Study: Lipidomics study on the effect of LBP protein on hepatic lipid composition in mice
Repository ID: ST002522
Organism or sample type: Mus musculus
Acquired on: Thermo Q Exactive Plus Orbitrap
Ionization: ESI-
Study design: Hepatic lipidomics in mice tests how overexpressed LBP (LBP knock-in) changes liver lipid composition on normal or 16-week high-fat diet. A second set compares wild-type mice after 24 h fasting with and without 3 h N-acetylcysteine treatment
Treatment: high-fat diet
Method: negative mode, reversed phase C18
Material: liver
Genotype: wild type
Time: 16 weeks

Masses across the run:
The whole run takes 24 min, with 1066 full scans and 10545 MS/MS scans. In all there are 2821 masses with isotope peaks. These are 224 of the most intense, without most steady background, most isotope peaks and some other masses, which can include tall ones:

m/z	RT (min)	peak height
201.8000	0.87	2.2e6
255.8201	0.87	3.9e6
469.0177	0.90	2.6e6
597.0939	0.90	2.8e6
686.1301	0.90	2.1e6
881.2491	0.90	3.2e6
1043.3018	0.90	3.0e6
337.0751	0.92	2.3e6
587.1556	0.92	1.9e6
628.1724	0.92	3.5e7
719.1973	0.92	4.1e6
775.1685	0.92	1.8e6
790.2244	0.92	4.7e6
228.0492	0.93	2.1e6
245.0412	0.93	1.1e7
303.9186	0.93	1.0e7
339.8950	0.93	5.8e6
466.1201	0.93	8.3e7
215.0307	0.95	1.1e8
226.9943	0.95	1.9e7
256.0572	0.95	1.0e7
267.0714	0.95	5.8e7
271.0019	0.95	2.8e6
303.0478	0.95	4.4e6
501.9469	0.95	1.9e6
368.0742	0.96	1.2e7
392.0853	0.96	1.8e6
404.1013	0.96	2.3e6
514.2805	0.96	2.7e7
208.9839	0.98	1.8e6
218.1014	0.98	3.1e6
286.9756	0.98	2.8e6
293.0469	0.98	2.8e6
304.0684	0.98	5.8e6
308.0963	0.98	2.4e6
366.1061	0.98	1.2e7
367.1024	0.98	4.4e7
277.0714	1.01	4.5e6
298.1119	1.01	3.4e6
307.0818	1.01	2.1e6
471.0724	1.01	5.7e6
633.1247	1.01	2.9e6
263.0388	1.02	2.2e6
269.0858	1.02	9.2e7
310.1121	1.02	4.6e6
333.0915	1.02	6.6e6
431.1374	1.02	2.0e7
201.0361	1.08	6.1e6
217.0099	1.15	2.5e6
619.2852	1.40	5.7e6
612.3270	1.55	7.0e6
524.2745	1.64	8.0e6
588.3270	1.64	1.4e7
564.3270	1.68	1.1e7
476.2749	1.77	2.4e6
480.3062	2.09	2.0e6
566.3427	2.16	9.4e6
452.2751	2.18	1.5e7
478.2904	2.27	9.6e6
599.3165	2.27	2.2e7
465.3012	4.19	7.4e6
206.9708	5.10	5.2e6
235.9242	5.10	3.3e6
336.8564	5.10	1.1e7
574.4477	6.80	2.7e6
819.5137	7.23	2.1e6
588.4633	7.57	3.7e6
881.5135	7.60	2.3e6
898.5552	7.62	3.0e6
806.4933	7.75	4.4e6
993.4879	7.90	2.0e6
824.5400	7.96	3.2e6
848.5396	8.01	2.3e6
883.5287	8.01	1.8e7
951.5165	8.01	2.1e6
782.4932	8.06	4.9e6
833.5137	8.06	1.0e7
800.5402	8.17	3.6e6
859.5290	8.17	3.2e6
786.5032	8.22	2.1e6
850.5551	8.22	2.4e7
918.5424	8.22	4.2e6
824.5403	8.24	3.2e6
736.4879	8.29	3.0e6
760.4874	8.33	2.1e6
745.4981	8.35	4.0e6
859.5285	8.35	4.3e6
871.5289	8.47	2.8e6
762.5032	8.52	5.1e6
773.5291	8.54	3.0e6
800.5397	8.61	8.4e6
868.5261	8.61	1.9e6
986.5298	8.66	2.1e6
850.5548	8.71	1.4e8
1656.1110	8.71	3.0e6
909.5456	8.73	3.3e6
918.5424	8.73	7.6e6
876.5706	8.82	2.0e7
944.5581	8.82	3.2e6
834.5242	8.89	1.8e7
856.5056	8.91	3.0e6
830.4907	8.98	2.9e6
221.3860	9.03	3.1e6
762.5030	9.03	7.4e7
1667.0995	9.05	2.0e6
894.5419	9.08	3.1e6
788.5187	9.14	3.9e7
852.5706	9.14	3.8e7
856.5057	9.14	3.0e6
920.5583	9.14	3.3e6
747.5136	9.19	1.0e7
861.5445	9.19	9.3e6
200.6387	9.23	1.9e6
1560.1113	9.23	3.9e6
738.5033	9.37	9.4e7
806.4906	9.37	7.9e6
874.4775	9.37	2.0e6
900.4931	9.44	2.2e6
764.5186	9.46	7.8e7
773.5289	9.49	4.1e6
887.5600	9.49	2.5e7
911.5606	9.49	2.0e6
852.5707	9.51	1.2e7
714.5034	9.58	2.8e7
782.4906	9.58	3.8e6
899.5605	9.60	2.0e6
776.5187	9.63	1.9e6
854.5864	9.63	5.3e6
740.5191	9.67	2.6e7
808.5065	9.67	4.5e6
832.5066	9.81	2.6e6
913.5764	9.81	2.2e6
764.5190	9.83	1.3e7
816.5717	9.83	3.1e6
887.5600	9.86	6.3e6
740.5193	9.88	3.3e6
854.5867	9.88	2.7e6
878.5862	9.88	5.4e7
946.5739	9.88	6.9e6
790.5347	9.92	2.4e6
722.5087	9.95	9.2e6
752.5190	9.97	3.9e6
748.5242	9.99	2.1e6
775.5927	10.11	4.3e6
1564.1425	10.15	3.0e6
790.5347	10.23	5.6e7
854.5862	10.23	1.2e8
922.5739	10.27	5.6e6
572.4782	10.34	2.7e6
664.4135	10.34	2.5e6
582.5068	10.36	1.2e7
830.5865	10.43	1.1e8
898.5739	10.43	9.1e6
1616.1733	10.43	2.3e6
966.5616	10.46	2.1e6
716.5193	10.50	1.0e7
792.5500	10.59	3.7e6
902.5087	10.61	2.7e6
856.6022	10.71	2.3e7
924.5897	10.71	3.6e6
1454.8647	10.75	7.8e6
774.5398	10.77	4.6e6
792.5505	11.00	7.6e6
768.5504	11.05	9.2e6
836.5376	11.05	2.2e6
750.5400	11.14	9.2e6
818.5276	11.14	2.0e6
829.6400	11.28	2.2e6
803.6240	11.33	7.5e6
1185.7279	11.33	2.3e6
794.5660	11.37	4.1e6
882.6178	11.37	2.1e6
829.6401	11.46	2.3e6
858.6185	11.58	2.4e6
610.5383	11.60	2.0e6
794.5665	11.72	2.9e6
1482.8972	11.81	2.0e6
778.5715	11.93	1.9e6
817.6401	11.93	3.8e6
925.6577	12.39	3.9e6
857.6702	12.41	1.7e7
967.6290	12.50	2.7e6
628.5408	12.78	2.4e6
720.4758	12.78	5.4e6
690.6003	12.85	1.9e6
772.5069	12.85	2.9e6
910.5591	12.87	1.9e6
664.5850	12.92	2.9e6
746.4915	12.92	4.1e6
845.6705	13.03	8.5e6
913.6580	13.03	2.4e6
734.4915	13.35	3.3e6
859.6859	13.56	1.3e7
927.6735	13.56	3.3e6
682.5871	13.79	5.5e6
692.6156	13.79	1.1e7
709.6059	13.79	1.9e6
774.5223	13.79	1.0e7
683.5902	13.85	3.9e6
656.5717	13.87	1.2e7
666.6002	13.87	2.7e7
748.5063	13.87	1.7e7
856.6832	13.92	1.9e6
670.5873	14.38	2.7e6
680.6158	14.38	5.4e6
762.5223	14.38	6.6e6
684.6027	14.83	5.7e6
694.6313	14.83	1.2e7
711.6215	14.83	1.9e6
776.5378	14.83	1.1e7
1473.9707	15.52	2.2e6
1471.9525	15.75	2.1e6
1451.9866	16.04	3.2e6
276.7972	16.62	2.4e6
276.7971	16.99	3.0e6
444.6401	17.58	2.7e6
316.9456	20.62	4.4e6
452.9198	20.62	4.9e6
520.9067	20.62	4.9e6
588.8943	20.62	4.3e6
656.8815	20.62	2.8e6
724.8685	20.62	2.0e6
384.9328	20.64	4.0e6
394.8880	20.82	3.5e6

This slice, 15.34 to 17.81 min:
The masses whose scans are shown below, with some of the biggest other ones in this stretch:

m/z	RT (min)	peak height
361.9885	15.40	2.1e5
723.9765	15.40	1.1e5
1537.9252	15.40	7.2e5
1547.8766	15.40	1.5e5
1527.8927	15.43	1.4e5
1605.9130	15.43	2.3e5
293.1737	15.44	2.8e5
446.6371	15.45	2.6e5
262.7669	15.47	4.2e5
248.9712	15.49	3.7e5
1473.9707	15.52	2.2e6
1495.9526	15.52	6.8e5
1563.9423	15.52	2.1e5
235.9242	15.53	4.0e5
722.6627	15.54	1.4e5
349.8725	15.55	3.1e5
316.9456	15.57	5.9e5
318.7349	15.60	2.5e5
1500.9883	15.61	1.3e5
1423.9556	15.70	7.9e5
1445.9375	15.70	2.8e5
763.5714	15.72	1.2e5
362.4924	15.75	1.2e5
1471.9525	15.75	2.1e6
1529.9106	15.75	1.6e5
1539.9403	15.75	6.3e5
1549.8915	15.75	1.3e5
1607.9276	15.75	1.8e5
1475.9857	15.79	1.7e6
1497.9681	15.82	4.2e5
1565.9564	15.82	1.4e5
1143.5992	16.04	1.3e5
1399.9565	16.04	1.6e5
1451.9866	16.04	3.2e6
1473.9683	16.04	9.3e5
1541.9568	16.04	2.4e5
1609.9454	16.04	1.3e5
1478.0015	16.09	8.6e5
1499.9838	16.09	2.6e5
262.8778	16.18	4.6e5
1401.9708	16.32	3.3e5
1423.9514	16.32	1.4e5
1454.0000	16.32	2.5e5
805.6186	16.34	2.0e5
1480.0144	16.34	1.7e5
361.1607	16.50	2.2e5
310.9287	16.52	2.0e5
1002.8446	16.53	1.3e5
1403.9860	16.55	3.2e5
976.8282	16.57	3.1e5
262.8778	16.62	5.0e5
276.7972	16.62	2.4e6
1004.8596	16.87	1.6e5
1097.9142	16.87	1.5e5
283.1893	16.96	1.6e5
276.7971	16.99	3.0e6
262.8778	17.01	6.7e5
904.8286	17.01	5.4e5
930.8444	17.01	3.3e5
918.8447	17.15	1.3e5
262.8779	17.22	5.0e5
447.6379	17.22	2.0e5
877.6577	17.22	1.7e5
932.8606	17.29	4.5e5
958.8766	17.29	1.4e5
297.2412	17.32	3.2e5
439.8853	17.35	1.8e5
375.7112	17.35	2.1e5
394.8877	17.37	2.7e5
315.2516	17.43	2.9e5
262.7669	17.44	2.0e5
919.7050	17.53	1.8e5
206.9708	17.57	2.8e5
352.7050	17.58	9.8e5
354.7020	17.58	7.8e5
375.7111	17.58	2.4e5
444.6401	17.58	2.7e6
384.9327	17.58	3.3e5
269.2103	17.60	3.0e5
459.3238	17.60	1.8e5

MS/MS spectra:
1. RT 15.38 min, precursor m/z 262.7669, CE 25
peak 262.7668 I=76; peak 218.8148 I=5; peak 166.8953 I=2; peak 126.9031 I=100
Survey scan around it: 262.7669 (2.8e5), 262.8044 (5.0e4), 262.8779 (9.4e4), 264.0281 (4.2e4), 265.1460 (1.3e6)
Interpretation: Reads as inorganic or metal-containing ion. (p = 0.80)

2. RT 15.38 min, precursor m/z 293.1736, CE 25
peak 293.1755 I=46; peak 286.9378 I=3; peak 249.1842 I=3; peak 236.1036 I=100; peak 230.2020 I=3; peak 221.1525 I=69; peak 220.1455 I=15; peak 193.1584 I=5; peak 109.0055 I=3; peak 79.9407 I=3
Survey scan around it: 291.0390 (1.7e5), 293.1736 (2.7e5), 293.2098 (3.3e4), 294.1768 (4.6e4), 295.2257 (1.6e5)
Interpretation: Ion C17H25O4-, likely [M-H]- of C17H26O4; structure open. (p = 0.98).
Peak assignments:
- 193.1584 C13H21O-
- 220.1455 C14H20O2-•
- 221.1525 C14H21O2- loss of C3H4O2
- 236.1036 C13H16O4-•
- 293.1755 C17H25O4- precursor
Chance of each structure for C17H26O4 [M-H]-:
- CC(C)(C)C1=CC(O)(CCC(=O)O)C=C(C(C)(C)C)C1=O 0.37
- CCOC(=O)C1=CC(O)(C(C)(C)C)C(=O)C(C(C)(C)C)=C1 0.04
- (3,5-ditert-butyl-4-hydroxyphenyl) 3-hydroxypropanoate, CC(C)(C)c1cc(OC(=O)CCO)cc(C(C)(C)C)c1O 0.04
- other 0.55

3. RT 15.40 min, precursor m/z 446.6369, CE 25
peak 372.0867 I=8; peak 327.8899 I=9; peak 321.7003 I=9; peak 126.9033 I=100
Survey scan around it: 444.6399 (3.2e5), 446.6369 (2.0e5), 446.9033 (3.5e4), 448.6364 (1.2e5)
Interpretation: Reads as inorganic or metal-containing ion. (p = 0.65)

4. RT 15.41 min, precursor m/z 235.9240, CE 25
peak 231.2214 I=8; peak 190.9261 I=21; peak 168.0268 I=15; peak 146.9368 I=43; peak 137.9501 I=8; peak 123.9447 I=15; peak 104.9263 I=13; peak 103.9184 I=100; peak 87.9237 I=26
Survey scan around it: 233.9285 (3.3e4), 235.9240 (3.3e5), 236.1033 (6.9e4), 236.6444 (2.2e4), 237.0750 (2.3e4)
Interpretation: Reads as inorganic or metal-containing ion. (p = 0.80)

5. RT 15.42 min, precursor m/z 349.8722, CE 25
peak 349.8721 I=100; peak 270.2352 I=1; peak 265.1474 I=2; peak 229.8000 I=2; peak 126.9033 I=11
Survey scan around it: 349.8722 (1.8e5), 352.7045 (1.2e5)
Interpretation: Reads as inorganic or metal-containing ion. (p = 0.65)

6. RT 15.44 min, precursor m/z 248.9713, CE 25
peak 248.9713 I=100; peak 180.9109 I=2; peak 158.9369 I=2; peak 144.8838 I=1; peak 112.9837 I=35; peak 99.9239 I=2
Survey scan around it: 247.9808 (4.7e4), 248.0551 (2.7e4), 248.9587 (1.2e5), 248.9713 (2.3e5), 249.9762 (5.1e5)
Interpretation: Reads as inorganic or metal-containing ion. This scan alone may not settle the call. (p = 0.78)

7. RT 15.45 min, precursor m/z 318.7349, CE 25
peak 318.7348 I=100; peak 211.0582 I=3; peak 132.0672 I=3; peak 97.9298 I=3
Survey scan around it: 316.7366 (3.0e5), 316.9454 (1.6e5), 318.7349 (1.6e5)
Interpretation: Reads as inorganic or metal-containing ion. This scan alone may not settle the call. (p = 0.78)

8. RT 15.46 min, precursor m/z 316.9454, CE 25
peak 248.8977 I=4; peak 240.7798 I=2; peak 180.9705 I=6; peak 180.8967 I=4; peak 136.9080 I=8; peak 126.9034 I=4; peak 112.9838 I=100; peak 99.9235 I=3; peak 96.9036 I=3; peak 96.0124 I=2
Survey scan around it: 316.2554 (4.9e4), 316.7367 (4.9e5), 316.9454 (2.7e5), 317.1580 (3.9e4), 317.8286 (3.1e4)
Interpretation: Reads as inorganic or metal-containing ion. (p = 0.80) The spectrum may be mixed.

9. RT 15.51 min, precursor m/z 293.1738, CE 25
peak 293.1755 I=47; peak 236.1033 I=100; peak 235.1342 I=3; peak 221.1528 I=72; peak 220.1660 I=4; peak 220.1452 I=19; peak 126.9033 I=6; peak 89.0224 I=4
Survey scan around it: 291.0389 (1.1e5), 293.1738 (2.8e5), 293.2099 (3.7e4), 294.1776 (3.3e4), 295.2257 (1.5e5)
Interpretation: The ion is C17H25O4-. (p = 1.00).
Peak assignments:
- 220.1452 C14H20O2-•
- 221.1528 C14H21O2- loss of C3H4O2
- 236.1033 C13H16O4-•
- 293.1755 C17H25O4- precursor

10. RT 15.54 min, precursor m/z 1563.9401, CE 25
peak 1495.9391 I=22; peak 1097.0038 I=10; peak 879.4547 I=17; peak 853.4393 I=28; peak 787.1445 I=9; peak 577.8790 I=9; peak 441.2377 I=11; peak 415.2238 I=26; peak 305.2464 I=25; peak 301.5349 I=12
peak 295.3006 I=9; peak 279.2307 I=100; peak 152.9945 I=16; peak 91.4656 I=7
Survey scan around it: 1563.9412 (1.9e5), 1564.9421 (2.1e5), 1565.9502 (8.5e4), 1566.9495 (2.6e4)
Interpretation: Ion formula probably C86H142NaO19P2-. This ion alone may not settle the call. (p = 0.50).
Peak assignments:
- 279.2307 C18H31O2-
- 305.2464 C20H33O2-
- 415.2238 C28H31O3-

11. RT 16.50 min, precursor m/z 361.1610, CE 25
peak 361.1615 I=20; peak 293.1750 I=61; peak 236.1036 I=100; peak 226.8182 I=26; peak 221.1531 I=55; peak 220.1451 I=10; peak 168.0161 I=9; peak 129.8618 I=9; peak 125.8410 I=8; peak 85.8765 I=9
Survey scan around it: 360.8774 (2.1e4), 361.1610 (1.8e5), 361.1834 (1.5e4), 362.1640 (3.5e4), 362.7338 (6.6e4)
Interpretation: Ion C18H26NaO6-, likely [M-H+HCOONa]- of C17H26O4; structure open. This ion alone may not settle the call. (p = 0.91).
Peak assignments:
- 221.1531 C14H21O2-
- 236.1036 C13H16O4-•
- 361.1615 C18H26NaO6- precursor

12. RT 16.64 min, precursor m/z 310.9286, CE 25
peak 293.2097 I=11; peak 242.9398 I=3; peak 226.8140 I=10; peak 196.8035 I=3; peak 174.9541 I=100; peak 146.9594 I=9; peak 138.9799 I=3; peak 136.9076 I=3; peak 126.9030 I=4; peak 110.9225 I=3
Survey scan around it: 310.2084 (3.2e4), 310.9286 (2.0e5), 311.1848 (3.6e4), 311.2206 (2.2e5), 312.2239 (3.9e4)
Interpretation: Reads as inorganic or metal-containing ion. (p = 0.80) The spectrum may be mixed.

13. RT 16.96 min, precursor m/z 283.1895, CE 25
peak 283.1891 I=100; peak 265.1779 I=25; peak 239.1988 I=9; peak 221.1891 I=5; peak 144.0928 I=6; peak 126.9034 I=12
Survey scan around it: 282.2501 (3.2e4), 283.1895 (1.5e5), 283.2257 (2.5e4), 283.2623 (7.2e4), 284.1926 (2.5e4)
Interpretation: Ion C16H27O4-, likely [M-H]- of C16H28O4; structure open. (p = 0.90). Class: Fatty Acyls.
Peak assignments:
- 144.0928 C11H12-•
- 221.1891 C15H25O- loss of CH2O3
- 239.1988 C15H27O2- loss of CO2
- 265.1779 C16H25O3- loss of H2O
- 283.1891 C16H27O4- precursor

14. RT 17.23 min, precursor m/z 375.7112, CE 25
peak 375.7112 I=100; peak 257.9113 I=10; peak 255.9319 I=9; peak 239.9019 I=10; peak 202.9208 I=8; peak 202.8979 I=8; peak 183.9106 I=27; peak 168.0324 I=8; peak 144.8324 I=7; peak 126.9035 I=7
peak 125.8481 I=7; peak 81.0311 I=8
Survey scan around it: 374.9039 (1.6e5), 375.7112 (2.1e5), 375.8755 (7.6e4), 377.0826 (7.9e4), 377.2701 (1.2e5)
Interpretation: Reads as inorganic or metal-containing ion. (p = 0.65)

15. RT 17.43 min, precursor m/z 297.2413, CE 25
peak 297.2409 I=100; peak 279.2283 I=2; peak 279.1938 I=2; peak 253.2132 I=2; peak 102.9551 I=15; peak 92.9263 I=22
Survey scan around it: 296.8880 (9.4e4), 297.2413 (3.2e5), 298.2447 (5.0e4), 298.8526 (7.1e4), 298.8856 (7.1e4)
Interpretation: Ion formula probably C18H33O3-. This scan alone may not settle the call.

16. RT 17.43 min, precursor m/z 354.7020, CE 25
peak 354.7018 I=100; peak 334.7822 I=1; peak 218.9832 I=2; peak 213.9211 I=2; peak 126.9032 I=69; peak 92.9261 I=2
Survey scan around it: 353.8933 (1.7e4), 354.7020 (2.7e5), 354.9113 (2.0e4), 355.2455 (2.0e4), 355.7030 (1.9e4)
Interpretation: Reads as inorganic or metal-containing ion. This scan alone may not settle the call. (p = 0.78)

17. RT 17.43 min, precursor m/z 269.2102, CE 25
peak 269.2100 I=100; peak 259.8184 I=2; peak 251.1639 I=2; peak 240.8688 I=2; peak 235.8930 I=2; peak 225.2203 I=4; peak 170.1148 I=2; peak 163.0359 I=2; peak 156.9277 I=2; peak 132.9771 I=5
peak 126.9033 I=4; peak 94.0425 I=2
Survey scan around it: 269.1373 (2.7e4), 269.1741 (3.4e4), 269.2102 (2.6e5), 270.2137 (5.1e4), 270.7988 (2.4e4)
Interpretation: Ion formula probably C16H29O3-. This scan alone may not settle the call.

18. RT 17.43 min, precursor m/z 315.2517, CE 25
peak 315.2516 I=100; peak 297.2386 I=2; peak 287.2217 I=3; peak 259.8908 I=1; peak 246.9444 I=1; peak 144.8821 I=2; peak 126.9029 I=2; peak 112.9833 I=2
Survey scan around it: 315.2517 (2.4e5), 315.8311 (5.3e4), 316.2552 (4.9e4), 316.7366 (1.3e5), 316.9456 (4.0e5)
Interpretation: Ion formula probably C18H35O4-.

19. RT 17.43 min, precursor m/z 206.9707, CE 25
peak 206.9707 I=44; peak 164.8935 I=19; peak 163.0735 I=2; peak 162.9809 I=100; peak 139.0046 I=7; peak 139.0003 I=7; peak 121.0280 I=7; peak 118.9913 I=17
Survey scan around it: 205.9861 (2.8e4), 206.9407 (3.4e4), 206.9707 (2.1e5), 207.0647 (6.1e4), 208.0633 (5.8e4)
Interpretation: Reads as inorganic or metal-containing ion. (p = 0.80)

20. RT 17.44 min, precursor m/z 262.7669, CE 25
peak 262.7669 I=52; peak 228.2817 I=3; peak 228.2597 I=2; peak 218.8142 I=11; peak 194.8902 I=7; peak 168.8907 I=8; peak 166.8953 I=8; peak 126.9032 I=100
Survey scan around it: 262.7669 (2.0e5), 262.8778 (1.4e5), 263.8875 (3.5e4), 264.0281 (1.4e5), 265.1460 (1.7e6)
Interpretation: Reads as inorganic or metal-containing ion. (p = 0.80)

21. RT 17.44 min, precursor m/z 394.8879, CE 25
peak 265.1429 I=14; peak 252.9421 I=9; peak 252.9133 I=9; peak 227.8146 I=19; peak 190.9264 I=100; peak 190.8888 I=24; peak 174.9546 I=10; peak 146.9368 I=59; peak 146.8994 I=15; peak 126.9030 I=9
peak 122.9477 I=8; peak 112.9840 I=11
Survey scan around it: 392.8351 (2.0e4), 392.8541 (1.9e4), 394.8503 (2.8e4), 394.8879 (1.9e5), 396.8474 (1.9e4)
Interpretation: Reads as inorganic or metal-containing ion. (p = 0.80)

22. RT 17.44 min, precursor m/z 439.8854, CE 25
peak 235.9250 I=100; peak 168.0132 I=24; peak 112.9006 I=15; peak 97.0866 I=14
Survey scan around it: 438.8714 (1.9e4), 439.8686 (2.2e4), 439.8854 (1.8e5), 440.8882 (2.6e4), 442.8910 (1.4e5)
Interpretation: Reads as inorganic or metal-containing ion. (p = 0.65)

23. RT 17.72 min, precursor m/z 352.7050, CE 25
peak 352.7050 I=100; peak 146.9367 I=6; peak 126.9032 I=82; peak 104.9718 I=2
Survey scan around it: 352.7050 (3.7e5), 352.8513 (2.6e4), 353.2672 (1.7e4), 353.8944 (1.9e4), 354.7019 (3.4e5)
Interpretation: Reads as inorganic or metal-containing ion. This scan alone may not settle the call. (p = 0.78)

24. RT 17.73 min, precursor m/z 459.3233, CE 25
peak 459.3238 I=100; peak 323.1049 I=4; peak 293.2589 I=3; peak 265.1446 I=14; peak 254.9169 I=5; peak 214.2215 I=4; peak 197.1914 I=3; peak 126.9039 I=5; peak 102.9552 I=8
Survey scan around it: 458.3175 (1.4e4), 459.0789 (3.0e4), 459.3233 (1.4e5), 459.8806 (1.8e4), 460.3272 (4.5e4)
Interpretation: Ion formula probably C32H43O2-. This ion alone may not settle the call.

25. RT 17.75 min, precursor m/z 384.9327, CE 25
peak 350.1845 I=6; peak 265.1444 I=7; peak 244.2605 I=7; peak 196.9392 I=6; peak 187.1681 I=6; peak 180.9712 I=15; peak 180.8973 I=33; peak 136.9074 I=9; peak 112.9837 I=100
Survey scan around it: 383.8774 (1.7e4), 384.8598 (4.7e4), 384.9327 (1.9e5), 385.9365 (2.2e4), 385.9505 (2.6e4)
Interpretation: Reads as inorganic or metal-containing ion. (p = 0.80)

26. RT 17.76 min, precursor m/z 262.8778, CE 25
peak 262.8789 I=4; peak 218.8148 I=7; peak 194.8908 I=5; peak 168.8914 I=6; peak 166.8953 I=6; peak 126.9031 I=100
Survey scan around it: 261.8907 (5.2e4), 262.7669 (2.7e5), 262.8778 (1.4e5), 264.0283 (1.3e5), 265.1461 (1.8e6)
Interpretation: Reads as inorganic or metal-containing ion. (p = 0.80) The spectrum may be mixed.

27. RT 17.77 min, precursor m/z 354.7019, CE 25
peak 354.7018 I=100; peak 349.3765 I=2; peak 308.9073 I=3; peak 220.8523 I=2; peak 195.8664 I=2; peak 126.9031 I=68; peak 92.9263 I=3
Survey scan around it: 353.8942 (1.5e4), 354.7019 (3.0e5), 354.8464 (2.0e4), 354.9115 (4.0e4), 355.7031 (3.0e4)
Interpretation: Reads as inorganic or metal-containing ion. (p = 0.80)

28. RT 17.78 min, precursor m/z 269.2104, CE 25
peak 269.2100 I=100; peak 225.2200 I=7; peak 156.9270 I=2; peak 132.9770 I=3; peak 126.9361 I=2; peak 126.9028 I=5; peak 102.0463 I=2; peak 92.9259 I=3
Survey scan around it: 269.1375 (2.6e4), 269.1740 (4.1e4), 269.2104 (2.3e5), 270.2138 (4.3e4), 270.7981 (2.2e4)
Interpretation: Ion formula probably C16H29O3-. This scan alone may not settle the call.

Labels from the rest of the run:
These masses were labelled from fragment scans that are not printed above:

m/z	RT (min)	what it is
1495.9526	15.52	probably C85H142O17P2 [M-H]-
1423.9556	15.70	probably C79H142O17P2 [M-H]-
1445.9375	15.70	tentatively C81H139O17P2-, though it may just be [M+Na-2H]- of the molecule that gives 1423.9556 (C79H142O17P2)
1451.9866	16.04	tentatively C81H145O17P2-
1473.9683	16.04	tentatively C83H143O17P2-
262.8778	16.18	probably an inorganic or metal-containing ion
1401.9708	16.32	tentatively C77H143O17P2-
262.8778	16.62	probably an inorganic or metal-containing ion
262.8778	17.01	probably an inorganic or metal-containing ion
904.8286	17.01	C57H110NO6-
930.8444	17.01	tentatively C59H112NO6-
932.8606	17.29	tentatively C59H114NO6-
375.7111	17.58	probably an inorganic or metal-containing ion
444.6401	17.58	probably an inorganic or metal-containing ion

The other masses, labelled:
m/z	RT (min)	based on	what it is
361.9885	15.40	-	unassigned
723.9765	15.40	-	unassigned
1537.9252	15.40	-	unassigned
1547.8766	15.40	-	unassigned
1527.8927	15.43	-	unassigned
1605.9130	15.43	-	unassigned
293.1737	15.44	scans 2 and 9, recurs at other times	probably C17H26O4 [M-H]- (perhaps background, or a peak's tail)
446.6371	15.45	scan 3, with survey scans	probably an isotope peak of 444.6401
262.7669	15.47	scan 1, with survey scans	probably an isotope peak of 260.7699
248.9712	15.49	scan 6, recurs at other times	probably an inorganic or metal-containing ion (perhaps background, or a peak's tail)
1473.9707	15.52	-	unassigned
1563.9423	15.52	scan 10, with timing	probably [M-H+HCOONa]- of the molecule that gives 1495.9526 (C85H142O17P2)
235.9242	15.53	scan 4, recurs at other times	probably an inorganic or metal-containing ion (perhaps background, or a peak's tail)
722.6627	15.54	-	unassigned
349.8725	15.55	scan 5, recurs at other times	probably an inorganic or metal-containing ion (perhaps background, or a peak's tail)
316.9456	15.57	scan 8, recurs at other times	probably an inorganic or metal-containing ion (perhaps background, or a peak's tail)
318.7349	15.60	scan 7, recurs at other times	probably an inorganic or metal-containing ion (perhaps background, or a peak's tail)
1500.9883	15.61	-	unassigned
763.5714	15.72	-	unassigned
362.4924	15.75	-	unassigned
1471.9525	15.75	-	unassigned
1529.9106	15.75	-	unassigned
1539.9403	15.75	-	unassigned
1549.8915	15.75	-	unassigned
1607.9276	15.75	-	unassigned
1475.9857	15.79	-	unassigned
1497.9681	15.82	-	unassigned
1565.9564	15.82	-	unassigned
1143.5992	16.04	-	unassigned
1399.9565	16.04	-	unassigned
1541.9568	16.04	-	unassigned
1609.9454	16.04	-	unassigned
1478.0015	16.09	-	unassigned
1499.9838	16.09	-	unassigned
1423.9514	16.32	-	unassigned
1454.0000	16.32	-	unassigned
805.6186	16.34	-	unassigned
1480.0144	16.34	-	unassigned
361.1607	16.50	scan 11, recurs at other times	probably C17H26O4 [M-H+HCOONa]- (perhaps background, or a peak's tail)
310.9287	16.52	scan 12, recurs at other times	probably an inorganic or metal-containing ion (perhaps background, or a peak's tail)
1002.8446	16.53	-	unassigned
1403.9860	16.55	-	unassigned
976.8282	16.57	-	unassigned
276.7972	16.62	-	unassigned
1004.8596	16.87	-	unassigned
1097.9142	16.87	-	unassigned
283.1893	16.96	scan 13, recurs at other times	probably C16H28O4 [M-H]- (perhaps background, or a peak's tail)
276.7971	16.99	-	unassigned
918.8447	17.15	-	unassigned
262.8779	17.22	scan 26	probably an inorganic or metal-containing ion
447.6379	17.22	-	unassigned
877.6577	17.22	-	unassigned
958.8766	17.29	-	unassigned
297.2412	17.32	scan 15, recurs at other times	tentatively C18H33O3- (perhaps background, or a peak's tail)
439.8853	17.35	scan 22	probably an inorganic or metal-containing ion
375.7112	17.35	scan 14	probably an inorganic or metal-containing ion
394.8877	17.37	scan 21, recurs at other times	probably an inorganic or metal-containing ion (perhaps background, or a peak's tail)
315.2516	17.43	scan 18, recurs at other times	tentatively C18H35O4- (perhaps background, or a peak's tail)
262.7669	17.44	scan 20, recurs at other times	probably an inorganic or metal-containing ion (perhaps background, or a peak's tail)
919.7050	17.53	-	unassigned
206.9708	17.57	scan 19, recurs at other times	probably an inorganic or metal-containing ion (perhaps background, or a peak's tail)
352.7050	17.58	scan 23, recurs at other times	probably an inorganic or metal-containing ion (perhaps background, or a peak's tail)
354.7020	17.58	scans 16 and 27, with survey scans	probably an isotope peak of 352.7050
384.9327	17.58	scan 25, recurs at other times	probably an inorganic or metal-containing ion (perhaps background, or a peak's tail)
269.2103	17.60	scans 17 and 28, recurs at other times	tentatively C16H29O3- (perhaps background, or a peak's tail)
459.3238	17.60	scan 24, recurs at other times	tentatively C32H43O2- (perhaps background, or a peak's tail)

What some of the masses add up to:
- At 15.52 min, 2 masses probably come from one molecule, C85H142O17P2: 1495.9526 [M-H]- and 1563.9423 [M-H+HCOONa]-.